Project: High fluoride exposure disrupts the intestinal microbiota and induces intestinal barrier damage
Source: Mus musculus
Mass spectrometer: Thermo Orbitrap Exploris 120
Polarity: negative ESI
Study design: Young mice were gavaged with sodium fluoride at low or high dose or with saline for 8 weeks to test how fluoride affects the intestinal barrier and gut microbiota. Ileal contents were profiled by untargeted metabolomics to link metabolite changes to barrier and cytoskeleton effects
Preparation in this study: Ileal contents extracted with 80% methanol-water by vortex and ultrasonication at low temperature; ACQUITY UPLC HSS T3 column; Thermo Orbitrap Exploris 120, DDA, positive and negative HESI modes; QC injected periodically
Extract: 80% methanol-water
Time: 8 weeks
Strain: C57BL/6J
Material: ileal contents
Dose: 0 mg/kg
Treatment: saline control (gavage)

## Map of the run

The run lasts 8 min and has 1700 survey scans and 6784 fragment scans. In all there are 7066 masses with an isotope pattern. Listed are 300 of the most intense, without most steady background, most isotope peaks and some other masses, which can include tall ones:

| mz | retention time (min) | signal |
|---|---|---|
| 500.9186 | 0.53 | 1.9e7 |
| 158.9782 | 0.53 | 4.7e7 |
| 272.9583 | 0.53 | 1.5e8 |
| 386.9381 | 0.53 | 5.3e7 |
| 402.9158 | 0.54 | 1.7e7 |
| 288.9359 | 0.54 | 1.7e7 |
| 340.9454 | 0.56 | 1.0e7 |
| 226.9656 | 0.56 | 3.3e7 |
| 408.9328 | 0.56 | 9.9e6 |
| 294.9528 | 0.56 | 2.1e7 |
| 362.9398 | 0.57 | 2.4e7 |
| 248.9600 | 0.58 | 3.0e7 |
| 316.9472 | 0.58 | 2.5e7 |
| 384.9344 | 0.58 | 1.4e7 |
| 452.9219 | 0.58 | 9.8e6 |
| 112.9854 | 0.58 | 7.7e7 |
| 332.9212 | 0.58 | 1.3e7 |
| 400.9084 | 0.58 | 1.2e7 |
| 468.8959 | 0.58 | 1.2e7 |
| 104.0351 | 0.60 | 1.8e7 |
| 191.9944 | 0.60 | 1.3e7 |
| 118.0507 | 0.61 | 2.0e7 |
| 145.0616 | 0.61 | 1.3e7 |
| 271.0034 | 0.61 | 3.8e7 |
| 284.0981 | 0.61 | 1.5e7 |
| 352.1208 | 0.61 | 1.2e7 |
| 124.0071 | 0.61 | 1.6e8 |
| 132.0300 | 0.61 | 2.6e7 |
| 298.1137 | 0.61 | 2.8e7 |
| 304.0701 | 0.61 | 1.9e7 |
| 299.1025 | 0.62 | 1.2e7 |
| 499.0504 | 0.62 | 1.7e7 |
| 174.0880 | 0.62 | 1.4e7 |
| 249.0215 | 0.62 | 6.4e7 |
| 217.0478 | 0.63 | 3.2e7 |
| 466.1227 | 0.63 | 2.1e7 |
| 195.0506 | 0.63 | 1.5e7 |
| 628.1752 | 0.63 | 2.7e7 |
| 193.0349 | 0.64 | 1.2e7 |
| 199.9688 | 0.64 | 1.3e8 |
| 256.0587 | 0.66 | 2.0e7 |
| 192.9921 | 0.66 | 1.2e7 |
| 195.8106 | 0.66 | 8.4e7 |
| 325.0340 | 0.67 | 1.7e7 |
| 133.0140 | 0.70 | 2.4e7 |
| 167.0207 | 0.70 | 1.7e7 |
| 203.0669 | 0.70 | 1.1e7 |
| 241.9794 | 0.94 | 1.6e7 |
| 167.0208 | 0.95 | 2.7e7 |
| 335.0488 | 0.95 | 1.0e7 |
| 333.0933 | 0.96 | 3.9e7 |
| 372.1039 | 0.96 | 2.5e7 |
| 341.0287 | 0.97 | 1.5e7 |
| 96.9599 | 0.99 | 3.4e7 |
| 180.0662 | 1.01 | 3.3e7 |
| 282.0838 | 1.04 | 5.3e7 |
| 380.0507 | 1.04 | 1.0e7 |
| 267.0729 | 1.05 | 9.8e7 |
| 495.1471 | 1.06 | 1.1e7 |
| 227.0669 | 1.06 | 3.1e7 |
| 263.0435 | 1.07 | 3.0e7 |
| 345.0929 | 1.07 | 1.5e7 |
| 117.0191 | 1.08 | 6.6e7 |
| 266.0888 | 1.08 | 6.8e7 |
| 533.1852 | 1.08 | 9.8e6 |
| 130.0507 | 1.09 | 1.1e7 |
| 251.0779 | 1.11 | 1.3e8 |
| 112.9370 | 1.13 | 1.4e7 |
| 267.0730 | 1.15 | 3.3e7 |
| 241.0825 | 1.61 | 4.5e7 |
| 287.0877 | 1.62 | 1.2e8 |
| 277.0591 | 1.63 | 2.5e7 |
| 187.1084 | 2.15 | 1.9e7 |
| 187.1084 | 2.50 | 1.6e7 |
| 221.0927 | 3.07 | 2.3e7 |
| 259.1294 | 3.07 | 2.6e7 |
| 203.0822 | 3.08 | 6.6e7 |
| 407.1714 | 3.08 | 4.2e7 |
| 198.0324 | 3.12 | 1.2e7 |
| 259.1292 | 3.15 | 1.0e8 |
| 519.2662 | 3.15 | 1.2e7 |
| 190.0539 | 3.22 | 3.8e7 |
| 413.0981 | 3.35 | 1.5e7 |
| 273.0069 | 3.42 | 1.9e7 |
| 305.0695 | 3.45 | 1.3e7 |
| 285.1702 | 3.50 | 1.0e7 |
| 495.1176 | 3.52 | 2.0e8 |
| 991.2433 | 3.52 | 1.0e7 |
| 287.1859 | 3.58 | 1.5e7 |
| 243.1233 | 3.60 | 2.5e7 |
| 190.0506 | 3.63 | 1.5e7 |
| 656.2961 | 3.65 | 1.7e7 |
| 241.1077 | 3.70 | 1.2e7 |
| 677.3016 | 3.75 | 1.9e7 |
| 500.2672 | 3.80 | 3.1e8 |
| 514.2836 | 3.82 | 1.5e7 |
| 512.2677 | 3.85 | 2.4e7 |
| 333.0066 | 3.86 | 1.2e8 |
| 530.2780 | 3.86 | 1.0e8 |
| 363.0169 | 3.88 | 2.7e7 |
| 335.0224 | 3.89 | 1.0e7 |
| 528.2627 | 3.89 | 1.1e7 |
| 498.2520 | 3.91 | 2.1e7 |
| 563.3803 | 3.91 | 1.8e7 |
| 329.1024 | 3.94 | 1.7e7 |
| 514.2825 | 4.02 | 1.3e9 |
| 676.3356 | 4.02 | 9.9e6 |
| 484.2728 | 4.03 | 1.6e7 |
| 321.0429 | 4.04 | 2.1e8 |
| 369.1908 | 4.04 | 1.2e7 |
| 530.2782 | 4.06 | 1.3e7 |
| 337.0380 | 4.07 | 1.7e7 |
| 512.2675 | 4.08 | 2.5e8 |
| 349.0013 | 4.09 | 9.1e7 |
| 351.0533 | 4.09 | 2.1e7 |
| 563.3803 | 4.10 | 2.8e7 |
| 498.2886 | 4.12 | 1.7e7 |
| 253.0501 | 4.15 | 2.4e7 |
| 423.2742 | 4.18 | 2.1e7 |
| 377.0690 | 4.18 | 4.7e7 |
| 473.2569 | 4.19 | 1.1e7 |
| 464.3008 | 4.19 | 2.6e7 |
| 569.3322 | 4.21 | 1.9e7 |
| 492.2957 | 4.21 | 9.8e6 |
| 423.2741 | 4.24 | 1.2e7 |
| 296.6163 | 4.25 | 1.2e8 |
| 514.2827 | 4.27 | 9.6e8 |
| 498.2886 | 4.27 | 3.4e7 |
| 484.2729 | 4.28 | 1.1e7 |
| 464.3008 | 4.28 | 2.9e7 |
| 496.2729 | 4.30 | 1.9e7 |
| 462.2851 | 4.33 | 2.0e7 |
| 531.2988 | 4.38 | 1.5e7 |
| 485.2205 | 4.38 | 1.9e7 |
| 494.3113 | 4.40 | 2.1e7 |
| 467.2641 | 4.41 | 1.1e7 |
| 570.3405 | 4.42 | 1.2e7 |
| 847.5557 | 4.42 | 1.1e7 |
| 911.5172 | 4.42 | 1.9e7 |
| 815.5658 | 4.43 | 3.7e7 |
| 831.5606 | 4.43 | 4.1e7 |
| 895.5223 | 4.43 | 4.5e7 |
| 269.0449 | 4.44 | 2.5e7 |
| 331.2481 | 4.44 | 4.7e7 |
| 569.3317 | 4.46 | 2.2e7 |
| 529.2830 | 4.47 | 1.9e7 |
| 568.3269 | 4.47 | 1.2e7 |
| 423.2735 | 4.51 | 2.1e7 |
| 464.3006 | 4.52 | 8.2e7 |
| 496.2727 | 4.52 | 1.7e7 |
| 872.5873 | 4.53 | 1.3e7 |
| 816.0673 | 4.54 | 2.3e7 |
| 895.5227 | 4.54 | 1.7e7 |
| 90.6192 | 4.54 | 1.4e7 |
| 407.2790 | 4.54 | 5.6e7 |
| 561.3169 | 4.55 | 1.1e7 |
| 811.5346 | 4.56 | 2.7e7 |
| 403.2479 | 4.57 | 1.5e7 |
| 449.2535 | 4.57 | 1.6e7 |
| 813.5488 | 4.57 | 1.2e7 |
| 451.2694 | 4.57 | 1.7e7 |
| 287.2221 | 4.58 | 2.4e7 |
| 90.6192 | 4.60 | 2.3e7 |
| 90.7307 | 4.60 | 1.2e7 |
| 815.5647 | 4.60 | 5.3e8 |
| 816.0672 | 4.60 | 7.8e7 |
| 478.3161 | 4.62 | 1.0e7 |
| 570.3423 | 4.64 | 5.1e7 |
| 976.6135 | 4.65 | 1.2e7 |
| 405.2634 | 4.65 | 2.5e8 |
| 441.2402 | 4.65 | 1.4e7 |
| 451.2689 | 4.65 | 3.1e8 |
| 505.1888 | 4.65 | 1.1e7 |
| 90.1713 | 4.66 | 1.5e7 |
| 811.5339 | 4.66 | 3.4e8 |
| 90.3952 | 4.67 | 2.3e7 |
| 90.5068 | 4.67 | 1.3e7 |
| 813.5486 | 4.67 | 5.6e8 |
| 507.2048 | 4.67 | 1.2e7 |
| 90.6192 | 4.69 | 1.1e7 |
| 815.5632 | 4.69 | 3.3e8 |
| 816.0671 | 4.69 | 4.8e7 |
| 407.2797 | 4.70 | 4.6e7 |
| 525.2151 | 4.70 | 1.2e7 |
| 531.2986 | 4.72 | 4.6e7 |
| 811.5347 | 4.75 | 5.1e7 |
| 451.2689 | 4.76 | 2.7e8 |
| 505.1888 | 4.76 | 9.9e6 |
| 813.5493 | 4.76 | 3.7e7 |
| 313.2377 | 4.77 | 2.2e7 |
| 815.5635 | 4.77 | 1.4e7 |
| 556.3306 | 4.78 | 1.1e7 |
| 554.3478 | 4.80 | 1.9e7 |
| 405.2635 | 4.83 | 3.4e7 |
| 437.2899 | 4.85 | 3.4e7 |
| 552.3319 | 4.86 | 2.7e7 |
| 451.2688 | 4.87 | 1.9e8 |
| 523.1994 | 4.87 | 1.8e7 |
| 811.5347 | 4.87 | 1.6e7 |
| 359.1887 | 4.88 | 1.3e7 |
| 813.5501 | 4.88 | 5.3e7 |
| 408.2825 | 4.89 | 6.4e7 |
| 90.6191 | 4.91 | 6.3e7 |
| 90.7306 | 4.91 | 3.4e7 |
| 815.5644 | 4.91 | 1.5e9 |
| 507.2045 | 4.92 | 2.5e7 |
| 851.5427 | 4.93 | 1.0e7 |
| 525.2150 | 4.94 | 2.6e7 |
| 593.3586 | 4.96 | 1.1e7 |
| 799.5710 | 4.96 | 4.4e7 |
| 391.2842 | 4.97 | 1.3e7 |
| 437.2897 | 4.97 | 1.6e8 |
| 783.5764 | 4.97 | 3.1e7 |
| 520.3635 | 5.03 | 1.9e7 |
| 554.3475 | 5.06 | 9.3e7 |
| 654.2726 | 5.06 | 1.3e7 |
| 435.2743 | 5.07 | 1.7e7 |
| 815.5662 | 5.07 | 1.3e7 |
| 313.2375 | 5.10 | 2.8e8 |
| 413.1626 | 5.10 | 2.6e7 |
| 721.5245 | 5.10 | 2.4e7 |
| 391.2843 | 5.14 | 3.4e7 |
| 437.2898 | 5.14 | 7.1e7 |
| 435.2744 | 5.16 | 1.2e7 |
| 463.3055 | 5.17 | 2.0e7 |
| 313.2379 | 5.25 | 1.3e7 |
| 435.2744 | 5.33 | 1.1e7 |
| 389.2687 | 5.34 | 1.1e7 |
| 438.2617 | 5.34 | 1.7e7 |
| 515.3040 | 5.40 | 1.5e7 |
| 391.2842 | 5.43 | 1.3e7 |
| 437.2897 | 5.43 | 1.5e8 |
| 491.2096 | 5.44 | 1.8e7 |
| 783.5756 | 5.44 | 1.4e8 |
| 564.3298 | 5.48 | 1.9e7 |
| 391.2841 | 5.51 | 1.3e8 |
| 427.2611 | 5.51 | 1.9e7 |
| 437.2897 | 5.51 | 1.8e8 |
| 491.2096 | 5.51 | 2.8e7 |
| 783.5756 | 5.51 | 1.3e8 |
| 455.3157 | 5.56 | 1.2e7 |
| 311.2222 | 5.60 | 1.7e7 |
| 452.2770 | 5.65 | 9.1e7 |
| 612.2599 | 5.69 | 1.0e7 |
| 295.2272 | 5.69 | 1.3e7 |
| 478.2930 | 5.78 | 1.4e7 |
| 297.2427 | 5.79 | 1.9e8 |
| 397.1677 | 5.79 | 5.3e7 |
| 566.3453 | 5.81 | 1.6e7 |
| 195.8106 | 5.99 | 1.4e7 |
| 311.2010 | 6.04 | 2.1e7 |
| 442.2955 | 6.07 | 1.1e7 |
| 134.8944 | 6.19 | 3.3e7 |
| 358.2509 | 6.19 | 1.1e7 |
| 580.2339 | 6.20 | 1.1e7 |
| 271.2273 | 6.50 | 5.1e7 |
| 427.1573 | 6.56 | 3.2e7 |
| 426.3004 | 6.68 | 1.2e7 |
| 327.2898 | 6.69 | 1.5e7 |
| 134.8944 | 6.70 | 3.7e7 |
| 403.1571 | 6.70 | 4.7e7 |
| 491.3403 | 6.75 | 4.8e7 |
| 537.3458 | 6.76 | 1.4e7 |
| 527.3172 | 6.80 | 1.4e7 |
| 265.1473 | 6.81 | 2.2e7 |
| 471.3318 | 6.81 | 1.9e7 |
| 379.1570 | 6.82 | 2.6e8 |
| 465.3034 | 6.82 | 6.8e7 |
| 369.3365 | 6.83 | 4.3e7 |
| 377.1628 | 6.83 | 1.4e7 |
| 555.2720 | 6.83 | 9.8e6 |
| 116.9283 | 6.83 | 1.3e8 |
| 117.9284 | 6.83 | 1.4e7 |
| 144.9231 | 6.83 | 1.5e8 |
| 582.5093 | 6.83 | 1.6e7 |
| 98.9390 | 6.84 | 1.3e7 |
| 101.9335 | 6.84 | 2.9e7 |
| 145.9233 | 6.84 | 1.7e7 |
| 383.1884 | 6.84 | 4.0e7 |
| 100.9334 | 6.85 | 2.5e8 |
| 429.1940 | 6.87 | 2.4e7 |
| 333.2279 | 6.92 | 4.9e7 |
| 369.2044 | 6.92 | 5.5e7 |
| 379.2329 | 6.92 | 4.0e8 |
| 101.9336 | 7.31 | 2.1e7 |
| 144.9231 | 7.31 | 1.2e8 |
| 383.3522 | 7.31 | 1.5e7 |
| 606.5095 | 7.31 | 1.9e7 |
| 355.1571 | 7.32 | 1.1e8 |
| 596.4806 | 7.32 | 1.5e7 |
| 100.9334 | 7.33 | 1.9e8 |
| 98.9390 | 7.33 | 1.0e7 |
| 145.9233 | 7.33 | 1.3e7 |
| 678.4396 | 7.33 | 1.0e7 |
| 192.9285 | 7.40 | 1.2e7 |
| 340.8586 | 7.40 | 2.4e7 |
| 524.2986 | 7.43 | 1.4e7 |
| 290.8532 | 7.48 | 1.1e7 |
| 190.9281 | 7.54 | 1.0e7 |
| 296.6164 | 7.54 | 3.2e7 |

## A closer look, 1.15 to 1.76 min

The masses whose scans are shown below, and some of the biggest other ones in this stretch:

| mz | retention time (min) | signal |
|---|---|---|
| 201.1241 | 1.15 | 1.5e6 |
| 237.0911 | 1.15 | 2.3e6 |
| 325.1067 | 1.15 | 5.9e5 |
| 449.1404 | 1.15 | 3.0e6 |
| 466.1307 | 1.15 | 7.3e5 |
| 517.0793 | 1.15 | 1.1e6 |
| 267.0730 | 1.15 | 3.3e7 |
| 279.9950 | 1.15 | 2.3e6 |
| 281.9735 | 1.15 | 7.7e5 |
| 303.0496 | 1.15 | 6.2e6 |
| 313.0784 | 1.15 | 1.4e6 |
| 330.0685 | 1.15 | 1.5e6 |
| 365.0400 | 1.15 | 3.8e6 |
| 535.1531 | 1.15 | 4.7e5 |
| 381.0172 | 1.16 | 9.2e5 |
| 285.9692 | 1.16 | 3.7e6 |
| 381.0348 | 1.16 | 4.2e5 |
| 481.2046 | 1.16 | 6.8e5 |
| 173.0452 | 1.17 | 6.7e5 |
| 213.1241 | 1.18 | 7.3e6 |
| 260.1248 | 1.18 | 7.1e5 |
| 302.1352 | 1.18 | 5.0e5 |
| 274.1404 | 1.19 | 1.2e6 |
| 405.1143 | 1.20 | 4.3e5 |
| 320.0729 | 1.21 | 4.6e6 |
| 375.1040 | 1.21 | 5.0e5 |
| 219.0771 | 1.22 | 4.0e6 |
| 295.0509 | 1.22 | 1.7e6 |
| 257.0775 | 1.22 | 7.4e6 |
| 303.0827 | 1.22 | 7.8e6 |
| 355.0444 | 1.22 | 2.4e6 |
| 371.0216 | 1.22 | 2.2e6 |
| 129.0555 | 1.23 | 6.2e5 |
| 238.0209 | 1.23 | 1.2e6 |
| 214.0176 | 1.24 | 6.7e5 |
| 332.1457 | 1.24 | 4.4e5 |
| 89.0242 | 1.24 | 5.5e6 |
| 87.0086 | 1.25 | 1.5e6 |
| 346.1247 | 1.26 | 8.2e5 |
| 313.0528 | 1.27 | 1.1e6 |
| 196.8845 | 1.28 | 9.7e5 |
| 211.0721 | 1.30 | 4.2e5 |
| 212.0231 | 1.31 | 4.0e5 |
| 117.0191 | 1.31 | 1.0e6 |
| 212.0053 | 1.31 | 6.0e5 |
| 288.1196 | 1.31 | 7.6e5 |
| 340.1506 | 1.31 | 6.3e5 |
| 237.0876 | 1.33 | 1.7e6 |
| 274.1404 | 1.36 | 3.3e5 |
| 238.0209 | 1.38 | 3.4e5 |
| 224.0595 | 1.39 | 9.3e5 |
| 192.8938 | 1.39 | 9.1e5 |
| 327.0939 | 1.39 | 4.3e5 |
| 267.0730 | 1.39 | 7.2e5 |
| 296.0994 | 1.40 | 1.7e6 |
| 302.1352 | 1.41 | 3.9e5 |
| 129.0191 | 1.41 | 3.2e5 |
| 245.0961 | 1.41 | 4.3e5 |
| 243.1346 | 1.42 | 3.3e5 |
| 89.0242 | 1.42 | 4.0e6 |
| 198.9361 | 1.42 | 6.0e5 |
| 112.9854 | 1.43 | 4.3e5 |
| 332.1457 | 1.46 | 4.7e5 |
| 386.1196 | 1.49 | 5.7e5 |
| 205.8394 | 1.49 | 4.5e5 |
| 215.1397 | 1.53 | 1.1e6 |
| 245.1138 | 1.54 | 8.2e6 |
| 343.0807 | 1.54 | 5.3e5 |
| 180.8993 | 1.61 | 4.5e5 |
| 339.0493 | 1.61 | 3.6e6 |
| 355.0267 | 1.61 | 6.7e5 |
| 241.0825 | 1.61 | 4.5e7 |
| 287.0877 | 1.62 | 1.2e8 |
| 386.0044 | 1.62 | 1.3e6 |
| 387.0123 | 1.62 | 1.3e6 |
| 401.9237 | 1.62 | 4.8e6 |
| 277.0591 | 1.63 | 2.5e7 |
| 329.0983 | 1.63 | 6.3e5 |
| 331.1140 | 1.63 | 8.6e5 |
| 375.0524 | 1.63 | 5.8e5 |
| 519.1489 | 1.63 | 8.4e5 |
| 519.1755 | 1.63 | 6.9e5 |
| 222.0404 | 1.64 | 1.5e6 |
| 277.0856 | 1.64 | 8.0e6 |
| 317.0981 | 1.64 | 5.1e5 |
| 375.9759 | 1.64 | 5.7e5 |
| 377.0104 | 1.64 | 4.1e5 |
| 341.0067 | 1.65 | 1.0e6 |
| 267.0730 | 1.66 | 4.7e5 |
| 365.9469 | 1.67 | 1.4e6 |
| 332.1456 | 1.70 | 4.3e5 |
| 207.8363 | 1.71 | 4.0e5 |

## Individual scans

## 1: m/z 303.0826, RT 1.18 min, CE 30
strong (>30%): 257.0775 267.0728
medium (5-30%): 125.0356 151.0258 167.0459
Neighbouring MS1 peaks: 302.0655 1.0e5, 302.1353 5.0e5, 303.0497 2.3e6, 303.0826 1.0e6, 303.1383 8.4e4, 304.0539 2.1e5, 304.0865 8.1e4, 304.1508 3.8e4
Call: Tentative composition C11H15N2O8-. This ion alone may not settle the call. Some main peaks are unassigned, so the spectrum may be mixed. The spectrum may be mixed.

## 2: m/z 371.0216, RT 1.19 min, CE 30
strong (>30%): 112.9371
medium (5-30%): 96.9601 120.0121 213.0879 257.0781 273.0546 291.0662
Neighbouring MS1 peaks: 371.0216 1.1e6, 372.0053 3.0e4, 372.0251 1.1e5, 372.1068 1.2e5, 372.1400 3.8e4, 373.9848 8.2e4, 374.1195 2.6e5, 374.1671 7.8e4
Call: Neutral losses: SO3 to 291.0662. Tentative formulas, best first: C10H15N2O9S2-, score 0.40.

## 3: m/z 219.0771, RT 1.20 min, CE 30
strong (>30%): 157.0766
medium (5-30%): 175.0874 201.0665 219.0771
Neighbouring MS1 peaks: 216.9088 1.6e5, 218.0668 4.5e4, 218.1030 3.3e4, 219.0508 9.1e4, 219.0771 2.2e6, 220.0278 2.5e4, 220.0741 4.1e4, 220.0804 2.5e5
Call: Ion C11H11N2O3-, likely [M-H]- of C11H12N2O3; structure open. (p = 0.99).
Peak assignments: 157.0766 C10H9N2- (loss of CH2O3); 175.0874 C10H11N2O- (loss of CO2); 201.0665 C11H9N2O2- (loss of H2O); 219.0771 precursor
Structure candidates for C11H12N2O3 [M-H]-, most likely first: O=C(O)C1CC2(O)c3ccccc3NC2N1 (0.30); Oxindolylalanine, NC(CC1C(=O)Nc2ccccc21)C(=O)O (0.20); O=C(O)C1CC2c3ccccc3NOC2N1 (0.06); something else (0.44)

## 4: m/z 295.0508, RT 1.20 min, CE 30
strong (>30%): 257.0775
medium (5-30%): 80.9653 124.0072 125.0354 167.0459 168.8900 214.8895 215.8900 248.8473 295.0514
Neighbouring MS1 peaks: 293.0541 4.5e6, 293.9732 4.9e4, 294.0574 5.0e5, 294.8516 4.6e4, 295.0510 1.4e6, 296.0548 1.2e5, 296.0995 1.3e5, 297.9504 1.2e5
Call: Tentatively 5-Methyluridine, Cc1cn(C2OC(CO)C(O)C2O)c(=O)[nH]c1=O (C10H14N2O6, [M+Cl]-). What was isolated is the M+2 isotope of that ion. (p = 0.65)

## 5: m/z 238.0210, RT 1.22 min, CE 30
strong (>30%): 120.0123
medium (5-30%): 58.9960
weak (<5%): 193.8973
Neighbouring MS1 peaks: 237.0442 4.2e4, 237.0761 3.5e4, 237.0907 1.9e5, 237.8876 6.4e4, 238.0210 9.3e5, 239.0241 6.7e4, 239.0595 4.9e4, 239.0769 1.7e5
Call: Ion C7H12NO4S2-, likely [M-H]- of C7H13NO4S2; structure open. (p = 0.98). Class: Carboxylic acids and derivatives.
Peak assignments: 58.9960 C2H3S-; 120.0123 C3H6NO2S-
Structure candidates for C7H13NO4S2 [M-H]-, most likely first: CSC(CC(=O)O)SCC(N)C(=O)O (in silico) (0.13); NC(CSCSCCC(=O)O)C(=O)O (in silico) (0.06); COC(=O)CCSSCC(N)C(=O)O (in silico) (0.03); something else (0.78)

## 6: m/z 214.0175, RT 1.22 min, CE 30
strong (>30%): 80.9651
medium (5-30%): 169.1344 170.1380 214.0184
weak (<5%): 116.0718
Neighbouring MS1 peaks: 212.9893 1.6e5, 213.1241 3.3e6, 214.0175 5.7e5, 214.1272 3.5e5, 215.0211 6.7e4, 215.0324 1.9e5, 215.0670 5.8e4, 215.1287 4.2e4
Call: Ion C8H8NO4S-, likely [M-H]- of C8H9NO4S; structure open. (p = 0.97).
Peak assignments: 80.9651 HO3S-; 214.0184 precursor

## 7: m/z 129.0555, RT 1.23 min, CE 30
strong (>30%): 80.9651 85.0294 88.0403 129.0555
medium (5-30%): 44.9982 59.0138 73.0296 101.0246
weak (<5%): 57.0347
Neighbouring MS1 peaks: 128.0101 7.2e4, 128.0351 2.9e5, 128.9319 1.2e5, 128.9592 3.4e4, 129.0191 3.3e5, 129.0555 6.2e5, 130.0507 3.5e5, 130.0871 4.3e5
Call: Ion C6H9O3-, likely [M-H]- of C6H10O3; structure open. (p = 0.80).
Peak assignments: 44.9982 CHO2- (loss of C5H8O); 57.0347 C3H5O- (loss of C3H4O2); 59.0138 C2H3O2- (loss of C4H6O); 73.0296 C3H5O2- (loss of C3H4O); 85.0294 C4H5O2- (loss of C2H4O); 101.0246 C4H5O3- (loss of C2H4); 129.0555 precursor
Structure candidates for C6H10O3 [M-H]-, most likely first: (Hydroxyethyl)methacrylate, C=C(C)C(=O)OCCO (0.22); something else (0.78)

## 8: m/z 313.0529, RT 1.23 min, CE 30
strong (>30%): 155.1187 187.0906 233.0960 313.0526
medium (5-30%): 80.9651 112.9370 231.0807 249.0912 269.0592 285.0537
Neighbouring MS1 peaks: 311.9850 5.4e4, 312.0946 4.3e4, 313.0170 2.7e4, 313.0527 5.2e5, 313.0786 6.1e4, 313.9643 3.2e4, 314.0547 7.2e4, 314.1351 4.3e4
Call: Ion C9H17N2O6S2-, likely [M-H]- of C9H18N2O6S2; structure open. (p = 0.99). Class: Carboxylic acids and derivatives.
Peak assignments: 80.9651 HO3S-; 112.9370 HO3S2-; 155.1187 C8H15N2O-; 187.0906 C8H15N2OS-; 231.0807 C9H15N2O3S- (loss of H2O3S); 233.0960 C9H17N2O3S- (loss of SO3); 249.0912 C9H17N2O4S- (loss of O2S); 313.0526 precursor

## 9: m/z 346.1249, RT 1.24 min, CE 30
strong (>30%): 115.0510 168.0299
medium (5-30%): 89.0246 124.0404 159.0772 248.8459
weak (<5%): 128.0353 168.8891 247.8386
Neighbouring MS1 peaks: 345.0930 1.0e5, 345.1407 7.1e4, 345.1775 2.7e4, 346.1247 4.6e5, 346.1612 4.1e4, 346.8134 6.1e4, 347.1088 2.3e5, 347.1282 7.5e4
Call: Ion C13H20N3O8-, likely [M-H]- of C13H21N3O8; structure open. (p = 0.97).
Peak assignments: 89.0246 C3H5O3-; 115.0510 C4H7N2O2-; 124.0404 C6H6NO2-; 128.0353 C5H6NO3-; 159.0772 C6H11N2O3-; 168.0299 C7H6NO4-
Structure candidates for C13H21N3O8 [M-H]-, most likely first: CC(=O)NC(C(=O)NC(CC(=O)O)C(=O)NC(C)C(=O)O)C(C)O (in silico) (0.20); something else (0.80)

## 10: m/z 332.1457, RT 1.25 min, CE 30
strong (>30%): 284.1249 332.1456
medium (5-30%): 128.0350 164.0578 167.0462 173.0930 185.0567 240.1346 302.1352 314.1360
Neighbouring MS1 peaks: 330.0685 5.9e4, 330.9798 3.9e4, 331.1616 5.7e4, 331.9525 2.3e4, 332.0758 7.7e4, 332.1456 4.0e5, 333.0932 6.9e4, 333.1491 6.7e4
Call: Ion C13H22N3O7-, likely [M-H]- of C13H23N3O7; structure open. (p = 0.97).
Peak assignments: 128.0350 C5H6NO3-; 164.0578 C8H8N2O2-•; 167.0462 C7H7N2O3-; 173.0930 C7H13N2O3-; 185.0567 C7H9N2O4-; 240.1346 C11H18N3O3- (loss of C2H4O4); 284.1249 C12H18N3O5- (loss of CH4O2); 302.1352 C12H20N3O6- (loss of CH2O); 314.1360 C13H20N3O6- (loss of H2O); 332.1456 precursor
Structure candidates for C13H23N3O7 [M-H]-, most likely first: Glu-Ser-Val, CC(C)C(NC(=O)C(CO)NC(=O)C(N)CCC(=O)O)C(=O)O (0.13); something else (0.87)

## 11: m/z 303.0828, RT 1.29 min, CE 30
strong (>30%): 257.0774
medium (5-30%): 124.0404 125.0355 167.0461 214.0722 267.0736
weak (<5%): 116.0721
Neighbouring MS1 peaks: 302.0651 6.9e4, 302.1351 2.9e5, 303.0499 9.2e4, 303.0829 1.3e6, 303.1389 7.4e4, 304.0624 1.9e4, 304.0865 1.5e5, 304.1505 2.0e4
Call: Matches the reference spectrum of 5-Methyluridine. Formula C10H14N2O6, ion [M+HCOO]-, structure O=c1[nH]c(=O)c(C)cn1C1OC(CO)C(O)C1O.
Peak assignments: 124.0404 C6H6NO2-; 125.0355 C5H5N2O2- (*n1cc(C)c(=O)[nH]c1=O); 167.0461 C7H7N2O3-; 214.0722 C9H12NO5- (loss of C2H3NO3); 257.0774 C10H13N2O6- (loss of CH2O2)

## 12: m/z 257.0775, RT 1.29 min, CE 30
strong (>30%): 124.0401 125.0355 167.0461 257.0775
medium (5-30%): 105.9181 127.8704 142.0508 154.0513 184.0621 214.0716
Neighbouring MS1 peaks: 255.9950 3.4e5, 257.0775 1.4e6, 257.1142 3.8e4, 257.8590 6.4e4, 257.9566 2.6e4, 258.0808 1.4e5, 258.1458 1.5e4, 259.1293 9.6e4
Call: Comes out with scan 11, and the two masses fit one molecule, C10H14N2O6, as [M+HCOO]- there and [M-H]- here. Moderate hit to 5-Methyluridine, Cc1cn(C2OC(CO)C(O)C2O)c(=O)[nH]c1=O; C10H14N2O6 as [M-H]-. The formula is firmer than the structure. Compound class: Nucleosides, nucleotides, and analogues / Pyrimidine nucleosides.
Peak assignments: 124.0401 C6H6NO2-; 125.0355 C5H5N2O2-; 142.0508 C6H8NO3-; 154.0513 C7H8NO3-; 167.0461 C7H7N2O3- (loss of C3H6O3); 214.0716 C9H12NO5- (loss of HNCO); 257.0775 precursor

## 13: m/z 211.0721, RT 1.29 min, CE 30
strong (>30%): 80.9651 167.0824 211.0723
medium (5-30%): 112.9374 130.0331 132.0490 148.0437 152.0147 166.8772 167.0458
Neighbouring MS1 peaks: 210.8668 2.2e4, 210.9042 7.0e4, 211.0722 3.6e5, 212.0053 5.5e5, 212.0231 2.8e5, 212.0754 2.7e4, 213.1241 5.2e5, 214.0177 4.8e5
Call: Tentative composition C9H11N2O4-. A better scan would help confirm this.

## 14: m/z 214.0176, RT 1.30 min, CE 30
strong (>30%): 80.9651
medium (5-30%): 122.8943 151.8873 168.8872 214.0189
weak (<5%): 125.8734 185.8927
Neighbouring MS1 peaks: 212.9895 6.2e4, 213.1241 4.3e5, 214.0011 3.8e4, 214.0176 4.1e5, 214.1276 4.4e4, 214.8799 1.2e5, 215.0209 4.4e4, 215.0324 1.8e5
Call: Ion C8H8NO4S-, likely [M-H]- of C8H9NO4S; structure open. (p = 0.93).
Peak assignments: 80.9651 HO3S-; 214.0189 precursor
Structure candidates for C8H9NO4S [M-H]-, most likely first: benzamidomethanesulfonic acid, O=C(NCS(=O)(=O)O)c1ccccc1 (0.10); something else (0.90)

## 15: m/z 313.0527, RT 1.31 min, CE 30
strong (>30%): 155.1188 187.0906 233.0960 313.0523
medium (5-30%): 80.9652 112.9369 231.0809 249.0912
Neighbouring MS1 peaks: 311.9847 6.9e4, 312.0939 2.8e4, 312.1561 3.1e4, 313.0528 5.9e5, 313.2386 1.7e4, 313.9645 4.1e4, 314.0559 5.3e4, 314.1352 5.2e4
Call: Ion C9H17N2O6S2-, likely [M-H]- of C9H18N2O6S2; structure open. (p = 1.00). Class: Carboxylic acids and derivatives.
Peak assignments: 80.9652 HO3S-; 112.9369 HO3S2-; 155.1188 C8H15N2O-; 187.0906 C8H15N2OS-; 231.0809 C9H15N2O3S- (loss of H2O3S); 233.0960 C9H17N2O3S- (loss of SO3); 249.0912 C9H17N2O4S- (loss of O2S); 313.0523 precursor

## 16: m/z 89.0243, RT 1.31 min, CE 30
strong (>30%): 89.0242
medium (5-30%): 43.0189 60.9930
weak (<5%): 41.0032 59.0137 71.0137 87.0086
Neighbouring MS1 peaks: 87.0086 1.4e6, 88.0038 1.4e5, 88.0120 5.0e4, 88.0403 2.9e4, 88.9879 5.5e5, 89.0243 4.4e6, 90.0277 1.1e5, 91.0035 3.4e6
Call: Ion formula C3H5O3-; adduct and structure open. May be an in-source fragment. (p = 1.00).
Peak assignments: 41.0032 C2HO- (loss of CH4O2); 43.0189 C2H3O- (loss of CH2O2); 59.0137 C2H3O2- (loss of CH2O); 60.9930 CHO3- (loss of C2H4); 71.0137 C3H3O2- (loss of H2O); 89.0242 precursor

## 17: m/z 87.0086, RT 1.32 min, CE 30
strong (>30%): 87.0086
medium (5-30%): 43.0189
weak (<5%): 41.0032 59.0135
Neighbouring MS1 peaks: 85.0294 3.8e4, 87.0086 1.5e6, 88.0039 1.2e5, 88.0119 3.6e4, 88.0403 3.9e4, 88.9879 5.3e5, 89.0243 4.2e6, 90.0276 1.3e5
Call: Ion formula C3H3O3-; adduct and structure open. (p = 1.00).
Peak assignments: 41.0032 C2HO- (loss of CH2O2); 43.0189 C2H3O- (loss of CO2); 59.0135 C2H3O2- (loss of CO); 87.0086 precursor

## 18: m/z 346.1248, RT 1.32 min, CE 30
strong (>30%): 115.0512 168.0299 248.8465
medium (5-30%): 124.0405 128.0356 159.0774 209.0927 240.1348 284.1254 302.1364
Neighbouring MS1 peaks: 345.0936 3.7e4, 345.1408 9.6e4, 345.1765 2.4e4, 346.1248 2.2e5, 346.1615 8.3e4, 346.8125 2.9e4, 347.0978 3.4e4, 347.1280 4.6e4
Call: Ion C13H20N3O8-, likely [M-H]- of C13H21N3O8; structure open. (p = 0.94).
Peak assignments: 115.0512 C4H7N2O2-; 124.0405 C6H6NO2-; 128.0356 C5H6NO3-; 159.0774 C6H11N2O3-; 168.0299 C7H6NO4-; 209.0927 C10H13N2O3-; 240.1348 C11H18N3O3-; 284.1254 C12H18N3O5- (loss of CH2O3)
Structure candidates for C13H21N3O8 [M-H]-, most likely first: CC(=O)NC(C(=O)NC(CC(=O)O)C(=O)NC(C)C(=O)O)C(C)O (in silico) (0.20); something else (0.80)

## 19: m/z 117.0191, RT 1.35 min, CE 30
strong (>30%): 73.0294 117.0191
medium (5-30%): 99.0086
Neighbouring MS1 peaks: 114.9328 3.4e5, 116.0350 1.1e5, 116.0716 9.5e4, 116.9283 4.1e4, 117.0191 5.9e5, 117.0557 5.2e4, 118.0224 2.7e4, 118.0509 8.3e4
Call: Ion formula C4H5O4-; adduct and structure open. (p = 1.00).
Peak assignments: 73.0294 C3H5O2- (loss of CO2); 99.0086 C4H3O3- (loss of H2O); 117.0191 precursor

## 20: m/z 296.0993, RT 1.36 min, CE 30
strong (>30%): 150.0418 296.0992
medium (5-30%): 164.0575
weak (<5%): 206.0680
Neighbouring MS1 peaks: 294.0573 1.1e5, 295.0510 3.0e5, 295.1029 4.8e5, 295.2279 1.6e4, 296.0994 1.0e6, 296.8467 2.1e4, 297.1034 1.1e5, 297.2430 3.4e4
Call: Ion C11H14N5O5-, likely [M-H]- of C11H15N5O5; structure open. (p = 0.99). Class: Purine nucleosides.
Peak assignments: 150.0418 C5H4N5O-; 164.0575 C6H6N5O-; 206.0680 C8H8N5O2- (loss of C3H6O3); 296.0992 precursor

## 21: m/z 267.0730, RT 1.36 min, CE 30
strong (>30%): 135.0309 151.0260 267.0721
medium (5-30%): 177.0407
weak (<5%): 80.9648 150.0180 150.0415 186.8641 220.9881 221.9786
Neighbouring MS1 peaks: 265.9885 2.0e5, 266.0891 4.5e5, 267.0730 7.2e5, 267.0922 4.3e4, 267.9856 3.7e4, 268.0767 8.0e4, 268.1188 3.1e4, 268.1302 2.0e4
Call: Ion C10H11N4O5-, likely [M-H]- of C10H12N4O5; structure open. (p = 0.96).
Peak assignments: 135.0309 C5H3N4O-; 150.0415 C4H8NO5-; 151.0260 C5H3N4O2-; 177.0407 C7H5N4O2- (loss of C3H6O3); 267.0721 precursor
Structure candidates for C10H12N4O5 [M-H]-, most likely first: O=c1[nH]c(=O)n(C2CC(O)C(CO)O2)c2nc[nH]c12 (0.08); O=c1[nH]c(=O)c2ncn(C3CC(O)C(CO)O3)c2[nH]1 (0.06); O=c1c2ncn(C3CC(O)C(CO)O3)c2ncn1O (0.05); xanthosine, O=c1nc(O)c2c(ncn2C2CC(O)C(CO)O2)[nH]1 (0.03); something else (0.78)

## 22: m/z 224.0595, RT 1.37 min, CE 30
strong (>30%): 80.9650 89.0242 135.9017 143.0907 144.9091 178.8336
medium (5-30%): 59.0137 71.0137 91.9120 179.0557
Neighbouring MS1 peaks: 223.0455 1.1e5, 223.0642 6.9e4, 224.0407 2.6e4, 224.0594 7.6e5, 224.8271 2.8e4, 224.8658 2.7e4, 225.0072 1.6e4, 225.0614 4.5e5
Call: No annotation.

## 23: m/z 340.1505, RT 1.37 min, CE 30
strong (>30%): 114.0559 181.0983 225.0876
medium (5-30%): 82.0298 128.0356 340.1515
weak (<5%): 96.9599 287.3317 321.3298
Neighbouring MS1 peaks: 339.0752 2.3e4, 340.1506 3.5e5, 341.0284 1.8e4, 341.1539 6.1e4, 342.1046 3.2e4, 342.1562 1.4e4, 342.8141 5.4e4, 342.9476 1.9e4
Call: Ion formula C15H22N3O6-; adduct and structure open. (p = 1.00).
Peak assignments: 82.0298 C4H4NO-; 114.0559 C5H8NO2-; 128.0356 C5H6NO3-; 181.0983 C9H13N2O2-; 225.0876 C10H13N2O4-; 340.1515 precursor

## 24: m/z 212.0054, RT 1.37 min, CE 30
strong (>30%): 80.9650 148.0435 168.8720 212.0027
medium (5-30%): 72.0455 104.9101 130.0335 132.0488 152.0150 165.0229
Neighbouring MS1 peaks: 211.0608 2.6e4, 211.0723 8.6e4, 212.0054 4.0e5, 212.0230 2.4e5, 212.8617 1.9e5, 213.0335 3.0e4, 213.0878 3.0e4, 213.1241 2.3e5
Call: Neutral losses: SO3 to 132.0488.

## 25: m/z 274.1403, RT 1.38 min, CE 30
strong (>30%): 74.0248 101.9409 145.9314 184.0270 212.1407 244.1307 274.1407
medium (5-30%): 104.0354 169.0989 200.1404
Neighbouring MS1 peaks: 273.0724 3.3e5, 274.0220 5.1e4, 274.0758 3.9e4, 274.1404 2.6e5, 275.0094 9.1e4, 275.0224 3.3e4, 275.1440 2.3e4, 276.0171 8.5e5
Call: Ion C11H20N3O5-, likely [M-H]- of C11H21N3O5; structure open. (p = 0.99).
Peak assignments: 74.0248 C2H4NO2-; 104.0354 C3H6NO3-; 169.0989 C8H13N2O2-; 200.1404 C9H18N3O2- (loss of C2H2O3); 212.1407 C10H18N3O2- (loss of CH2O3); 244.1307 C10H18N3O4- (loss of CH2O); 274.1407 precursor

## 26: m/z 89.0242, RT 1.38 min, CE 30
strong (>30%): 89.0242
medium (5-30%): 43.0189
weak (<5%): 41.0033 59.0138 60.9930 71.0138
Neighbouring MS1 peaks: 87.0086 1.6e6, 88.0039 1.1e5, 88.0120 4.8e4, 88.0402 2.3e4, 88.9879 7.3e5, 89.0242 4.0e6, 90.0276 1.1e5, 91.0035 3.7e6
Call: Ion formula C3H5O3-; adduct and structure open. May be an in-source fragment. (p = 1.00).
Peak assignments: 41.0033 C2HO- (loss of CH4O2); 43.0189 C2H3O- (loss of CH2O2); 59.0138 C2H3O2- (loss of CH2O); 60.9930 CHO3- (loss of C2H4); 71.0138 C3H3O2- (loss of H2O); 89.0242 precursor

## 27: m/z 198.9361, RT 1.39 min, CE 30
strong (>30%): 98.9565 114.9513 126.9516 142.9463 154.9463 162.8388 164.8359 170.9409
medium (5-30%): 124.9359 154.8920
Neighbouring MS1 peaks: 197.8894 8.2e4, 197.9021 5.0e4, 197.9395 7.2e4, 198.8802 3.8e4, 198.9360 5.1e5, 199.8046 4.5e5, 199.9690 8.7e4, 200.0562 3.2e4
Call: Likely inorganic or metal-containing ion. (p = 0.80)

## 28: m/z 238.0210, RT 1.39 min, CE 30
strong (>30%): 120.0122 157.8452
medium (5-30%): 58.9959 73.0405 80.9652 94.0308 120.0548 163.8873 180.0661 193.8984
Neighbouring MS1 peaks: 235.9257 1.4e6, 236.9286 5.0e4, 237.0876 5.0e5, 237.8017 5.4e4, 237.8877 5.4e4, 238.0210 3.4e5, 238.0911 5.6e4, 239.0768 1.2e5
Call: Tentative composition C7H12NO4S2-. A better scan would help confirm this. (p = 0.82).
Peak assignments: 58.9959 C2H3S-; 80.9652 HO3S-; 120.0122 C3H6NO2S-

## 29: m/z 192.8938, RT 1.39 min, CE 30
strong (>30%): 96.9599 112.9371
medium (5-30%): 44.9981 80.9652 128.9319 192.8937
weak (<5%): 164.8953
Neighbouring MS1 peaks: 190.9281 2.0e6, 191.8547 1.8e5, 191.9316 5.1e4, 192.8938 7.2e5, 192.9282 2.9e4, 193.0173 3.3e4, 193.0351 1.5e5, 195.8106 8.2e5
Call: Likely inorganic or metal-containing ion. (p = 0.80)

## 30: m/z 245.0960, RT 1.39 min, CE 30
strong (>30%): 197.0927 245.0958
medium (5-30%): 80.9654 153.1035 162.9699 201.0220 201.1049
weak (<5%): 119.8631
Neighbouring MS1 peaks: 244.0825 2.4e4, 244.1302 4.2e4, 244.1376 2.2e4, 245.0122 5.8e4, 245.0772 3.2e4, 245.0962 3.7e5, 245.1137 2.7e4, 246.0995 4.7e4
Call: Ion C10H17N2O3S-, likely [M-H]- of C10H18N2O3S; structure open. (p = 0.79). Class: Carboxylic acids and derivatives.
Peak assignments: 80.9654 HO3S-; 153.1035 C8H13N2O- (loss of C2H4O2S); 197.0927 C9H13N2O3- (loss of CH4S); 245.0958 precursor
Structure candidates for C10H18N2O3S [M-H]-, most likely first: Prolyl-Methionine, CSCCC(NC(=O)C1CCCN1)C(=O)O (0.18); Methionylproline, CSCCC(N)C(=O)N1CCCC1C(=O)O (0.03); something else (0.79)

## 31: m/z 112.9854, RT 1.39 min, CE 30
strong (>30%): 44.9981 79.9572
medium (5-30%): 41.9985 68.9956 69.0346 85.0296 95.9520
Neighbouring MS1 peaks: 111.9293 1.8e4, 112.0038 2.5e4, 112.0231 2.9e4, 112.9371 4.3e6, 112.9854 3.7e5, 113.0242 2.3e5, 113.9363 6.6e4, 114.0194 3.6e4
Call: Ion C2F3O2-, likely [M-H]- of C2HF3O2; structure open. The spectrum may be mixed.

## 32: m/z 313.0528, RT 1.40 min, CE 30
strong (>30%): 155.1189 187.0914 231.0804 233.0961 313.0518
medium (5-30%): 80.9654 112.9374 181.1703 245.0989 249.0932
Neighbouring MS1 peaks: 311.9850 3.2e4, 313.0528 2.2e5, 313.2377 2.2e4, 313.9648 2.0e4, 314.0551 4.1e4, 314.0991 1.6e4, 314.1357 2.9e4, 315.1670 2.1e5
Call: Ion C9H17N2O6S2-, likely [M-H]- of C9H18N2O6S2; structure open. (p = 0.98). Class: Carboxylic acids and derivatives.
Peak assignments: 80.9654 HO3S-; 112.9374 HO3S2-; 155.1189 C8H15N2O-; 187.0914 C8H15N2OS-; 231.0804 C9H15N2O3S- (loss of H2O3S); 233.0961 C9H17N2O3S- (loss of SO3); 313.0518 precursor

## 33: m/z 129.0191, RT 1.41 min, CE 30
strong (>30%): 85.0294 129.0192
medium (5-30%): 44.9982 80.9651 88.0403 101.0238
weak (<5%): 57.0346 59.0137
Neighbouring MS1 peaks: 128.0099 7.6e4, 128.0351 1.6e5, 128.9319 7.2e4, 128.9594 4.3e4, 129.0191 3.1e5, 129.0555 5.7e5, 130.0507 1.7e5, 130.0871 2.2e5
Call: Ion C5H5O4-, likely [M-H]- of C5H6O4; structure open. (p = 0.95).
Peak assignments: 44.9982 CHO2- (loss of C4H4O2); 57.0346 C3H5O- (loss of C2O3); 59.0137 C2H3O2- (loss of C3H2O2); 85.0294 C4H5O2- (loss of CO2); 101.0238 C4H5O3- (loss of CO); 129.0192 precursor
Structure candidates for C5H6O4 [M-H]-, most likely first: Citraconic acid, CC(=CC(=O)O)C(=O)O (0.33); 2-methyl-3,4-dioxobutanoic acid, CC(C(=O)O)C(=O)C=O (0.07); O=C1CCC(C(=O)O)O1 (0.04); 2,5-dioxopentanoic acid, O=CCCC(=O)C(=O)O (0.04); something else (0.52)

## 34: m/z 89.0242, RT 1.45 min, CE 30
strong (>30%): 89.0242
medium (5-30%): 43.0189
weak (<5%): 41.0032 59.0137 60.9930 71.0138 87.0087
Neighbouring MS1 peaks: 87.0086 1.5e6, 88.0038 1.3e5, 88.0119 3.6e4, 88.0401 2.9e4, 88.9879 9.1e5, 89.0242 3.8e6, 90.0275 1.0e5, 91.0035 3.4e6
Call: Ion formula C3H5O3-; adduct and structure open. May be an in-source fragment. (p = 1.00).
Peak assignments: 41.0032 C2HO- (loss of CH4O2); 43.0189 C2H3O- (loss of CH2O2); 59.0137 C2H3O2- (loss of CH2O); 60.9930 CHO3- (loss of C2H4); 71.0138 C3H3O2- (loss of H2O); 89.0242 precursor

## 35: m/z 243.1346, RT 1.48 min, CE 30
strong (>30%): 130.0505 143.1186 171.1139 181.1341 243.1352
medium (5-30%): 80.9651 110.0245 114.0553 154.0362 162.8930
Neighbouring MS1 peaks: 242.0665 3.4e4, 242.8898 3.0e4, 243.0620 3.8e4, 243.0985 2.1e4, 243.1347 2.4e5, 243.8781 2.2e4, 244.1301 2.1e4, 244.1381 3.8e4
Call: Ion C11H19N2O4-, likely [M-H]- of C11H20N2O4; structure open. (p = 0.97).
Peak assignments: 110.0245 C5H4NO2-; 114.0553 C5H8NO2-; 130.0505 C5H8NO3-; 143.1186 C7H15N2O-; 171.1139 C8H15N2O2- (loss of C3H4O2); 181.1341 C10H17N2O- (loss of CH2O3); 243.1352 precursor
Structure candidates for C11H20N2O4 [M-H]-, most likely first: CC(C)CC(N)C(=O)N1CC(O)CC1C(=O)O (0.30); isoleucyl-hydroxyproline, CCC(C)C(N)C(=O)N1CC(O)CC1C(=O)O (0.24); something else (0.46)

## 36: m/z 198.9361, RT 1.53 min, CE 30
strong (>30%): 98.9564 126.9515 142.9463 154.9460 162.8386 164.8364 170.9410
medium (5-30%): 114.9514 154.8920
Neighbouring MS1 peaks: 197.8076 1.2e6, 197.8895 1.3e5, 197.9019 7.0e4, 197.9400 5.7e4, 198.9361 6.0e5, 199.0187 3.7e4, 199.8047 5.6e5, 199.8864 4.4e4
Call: Likely inorganic or metal-containing ion. (p = 0.80)

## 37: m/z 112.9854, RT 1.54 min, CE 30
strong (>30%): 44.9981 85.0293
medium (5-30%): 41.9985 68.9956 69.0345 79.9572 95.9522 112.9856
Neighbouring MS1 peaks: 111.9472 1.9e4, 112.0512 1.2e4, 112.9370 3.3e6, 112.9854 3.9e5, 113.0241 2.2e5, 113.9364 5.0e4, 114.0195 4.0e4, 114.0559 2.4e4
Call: Ion C2F3O2-, likely [M-H]- of C2HF3O2; structure open. The spectrum may be mixed.

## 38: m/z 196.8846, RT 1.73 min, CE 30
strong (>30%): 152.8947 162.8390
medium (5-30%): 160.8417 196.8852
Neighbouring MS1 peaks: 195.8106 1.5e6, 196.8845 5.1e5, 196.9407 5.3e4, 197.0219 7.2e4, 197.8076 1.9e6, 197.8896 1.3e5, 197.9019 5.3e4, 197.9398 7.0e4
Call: Likely inorganic or metal-containing ion. (p = 0.80)

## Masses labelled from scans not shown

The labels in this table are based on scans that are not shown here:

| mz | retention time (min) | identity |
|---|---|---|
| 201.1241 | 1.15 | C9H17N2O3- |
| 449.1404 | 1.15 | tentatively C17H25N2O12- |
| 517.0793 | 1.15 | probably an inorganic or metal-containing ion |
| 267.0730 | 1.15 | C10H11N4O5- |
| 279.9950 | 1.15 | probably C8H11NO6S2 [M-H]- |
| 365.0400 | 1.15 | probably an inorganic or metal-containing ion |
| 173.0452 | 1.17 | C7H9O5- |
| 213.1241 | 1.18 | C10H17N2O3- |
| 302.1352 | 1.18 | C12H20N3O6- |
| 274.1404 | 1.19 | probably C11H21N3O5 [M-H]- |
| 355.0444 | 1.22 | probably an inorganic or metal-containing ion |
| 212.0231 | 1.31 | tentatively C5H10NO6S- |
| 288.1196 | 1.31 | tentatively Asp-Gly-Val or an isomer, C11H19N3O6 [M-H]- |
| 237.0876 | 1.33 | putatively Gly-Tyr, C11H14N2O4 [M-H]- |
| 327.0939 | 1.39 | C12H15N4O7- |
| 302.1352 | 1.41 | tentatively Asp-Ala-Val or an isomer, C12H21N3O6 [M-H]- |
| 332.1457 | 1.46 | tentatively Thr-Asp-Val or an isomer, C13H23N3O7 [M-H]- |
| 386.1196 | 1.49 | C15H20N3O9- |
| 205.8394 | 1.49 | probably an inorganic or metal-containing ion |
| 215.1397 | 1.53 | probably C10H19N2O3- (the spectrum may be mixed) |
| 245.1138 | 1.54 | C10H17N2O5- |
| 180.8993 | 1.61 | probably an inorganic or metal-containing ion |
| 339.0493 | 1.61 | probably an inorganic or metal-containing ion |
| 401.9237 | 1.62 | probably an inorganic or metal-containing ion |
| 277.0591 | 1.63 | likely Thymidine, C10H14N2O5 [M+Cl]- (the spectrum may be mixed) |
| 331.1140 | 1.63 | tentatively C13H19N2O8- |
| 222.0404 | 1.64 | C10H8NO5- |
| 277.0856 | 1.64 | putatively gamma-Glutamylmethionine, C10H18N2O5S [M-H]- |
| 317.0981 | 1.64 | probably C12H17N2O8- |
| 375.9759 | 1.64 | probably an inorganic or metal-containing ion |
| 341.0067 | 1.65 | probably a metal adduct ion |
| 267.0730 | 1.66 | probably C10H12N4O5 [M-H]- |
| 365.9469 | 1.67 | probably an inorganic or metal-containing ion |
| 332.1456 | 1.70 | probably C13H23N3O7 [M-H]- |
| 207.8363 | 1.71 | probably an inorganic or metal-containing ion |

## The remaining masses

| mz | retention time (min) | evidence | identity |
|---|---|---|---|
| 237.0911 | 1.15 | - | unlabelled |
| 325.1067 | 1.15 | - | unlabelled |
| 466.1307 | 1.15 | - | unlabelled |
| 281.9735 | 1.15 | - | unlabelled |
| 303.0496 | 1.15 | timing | probably [M+Cl]- of the molecule that gives 267.0730 (C10H12N4O5) |
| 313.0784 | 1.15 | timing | probably [M+HCOO]- of the molecule that gives 267.0730 (C10H12N4O5) |
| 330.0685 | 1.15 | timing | probably [M+NO3]- of the molecule that gives 267.0730 (C10H12N4O5) |
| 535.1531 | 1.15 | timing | probably [2M-H]- of the molecule that gives 267.0730 (C10H12N4O5) |
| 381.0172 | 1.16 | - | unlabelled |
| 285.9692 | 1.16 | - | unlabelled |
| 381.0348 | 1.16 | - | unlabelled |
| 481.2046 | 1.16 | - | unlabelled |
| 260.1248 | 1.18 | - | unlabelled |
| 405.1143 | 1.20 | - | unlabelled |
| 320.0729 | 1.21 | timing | probably [M+NO3]- of the molecule that gives 303.0827 (putatively 5-Methyluridine) |
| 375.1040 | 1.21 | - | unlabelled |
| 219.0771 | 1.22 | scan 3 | probably C11H12N2O3 [M-H]- |
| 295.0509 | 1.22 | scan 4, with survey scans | probably an isotope peak of 293.0540 |
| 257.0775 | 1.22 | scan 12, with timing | probably [M-H]- of the molecule that gives 303.0827 (putatively 5-Methyluridine) |
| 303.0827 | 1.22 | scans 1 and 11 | putatively 5-Methyluridine, C10H14N2O6 [M+HCOO]- |
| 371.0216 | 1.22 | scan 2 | unlabelled |
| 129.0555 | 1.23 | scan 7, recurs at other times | probably C6H10O3 [M-H]- (perhaps background, or a peak's tail) |
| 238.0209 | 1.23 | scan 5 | probably C7H13NO4S2 [M-H]- |
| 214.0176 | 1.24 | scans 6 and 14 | probably C8H9NO4S [M-H]- |
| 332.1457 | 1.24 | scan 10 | probably C13H23N3O7 [M-H]- |
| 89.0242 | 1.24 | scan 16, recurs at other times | C3H5O3- (perhaps background, or a peak's tail) |
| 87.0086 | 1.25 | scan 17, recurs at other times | C3H3O3- (perhaps background, or a peak's tail) |
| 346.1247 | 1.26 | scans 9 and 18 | probably C13H21N3O8 [M-H]- |
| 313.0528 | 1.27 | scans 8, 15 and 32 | probably C9H18N2O6S2 [M-H]- |
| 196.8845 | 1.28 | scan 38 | probably an inorganic or metal-containing ion |
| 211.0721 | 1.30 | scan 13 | tentatively C9H11N2O4- |
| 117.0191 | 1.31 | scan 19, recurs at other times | C4H5O4- (perhaps background, or a peak's tail) |
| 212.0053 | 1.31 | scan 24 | unlabelled |
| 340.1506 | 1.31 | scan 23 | C15H22N3O6- |
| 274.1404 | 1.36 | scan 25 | probably C11H21N3O5 [M-H]- |
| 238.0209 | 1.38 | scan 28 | tentatively C7H12NO4S2- |
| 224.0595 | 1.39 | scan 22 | unlabelled |
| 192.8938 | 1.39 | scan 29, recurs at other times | probably an inorganic or metal-containing ion (perhaps background, or a peak's tail) |
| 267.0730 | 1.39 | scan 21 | probably C10H12N4O5 [M-H]- |
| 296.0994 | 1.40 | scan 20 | probably C11H15N5O5 [M-H]- |
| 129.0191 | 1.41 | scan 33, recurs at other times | probably C5H6O4 [M-H]- (perhaps background, or a peak's tail) |
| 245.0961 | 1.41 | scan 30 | probably C10H18N2O3S [M-H]- |
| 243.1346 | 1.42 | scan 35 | probably C11H20N2O4 [M-H]- |
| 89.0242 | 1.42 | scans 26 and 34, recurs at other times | C3H5O3- (perhaps background, or a peak's tail) |
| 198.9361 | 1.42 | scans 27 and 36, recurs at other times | probably an inorganic or metal-containing ion (perhaps background, or a peak's tail) |
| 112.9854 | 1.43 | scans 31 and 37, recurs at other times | probably C2HF3O2 [M-H]- (the spectrum may be mixed) (perhaps background, or a peak's tail) |
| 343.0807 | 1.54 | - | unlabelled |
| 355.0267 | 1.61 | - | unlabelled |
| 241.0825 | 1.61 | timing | probably [M-H]- of the molecule that gives 277.0591 (likely Thymidine) |
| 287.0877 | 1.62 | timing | probably [M+HCOO]- of the molecule that gives 277.0591 (likely Thymidine) |
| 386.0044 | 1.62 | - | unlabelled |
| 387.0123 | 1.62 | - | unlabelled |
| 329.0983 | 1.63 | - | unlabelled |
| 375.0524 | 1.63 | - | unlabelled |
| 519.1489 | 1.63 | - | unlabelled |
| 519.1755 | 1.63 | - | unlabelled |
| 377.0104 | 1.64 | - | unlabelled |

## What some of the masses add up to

- At 1.15 min, 5 masses probably come from one molecule, C10H12N4O5: 267.0730 [M-H]-, 313.0784 [M+HCOO]-, 303.0496 [M+Cl]-, 330.0685 [M+NO3]- and 535.1531 [2M-H]-.
- At 1.22 min, 3 masses probably come from one molecule, putatively 5-Methyluridine (C10H14N2O6): 303.0827 [M+HCOO]-, 257.0775 [M-H]- and 320.0729 [M+NO3]-.
- At 1.63 min, 3 masses probably come from one molecule, likely Thymidine (C10H14N2O5): 277.0591 [M+Cl]-, 241.0825 [M-H]- and 287.0877 [M+HCOO]-.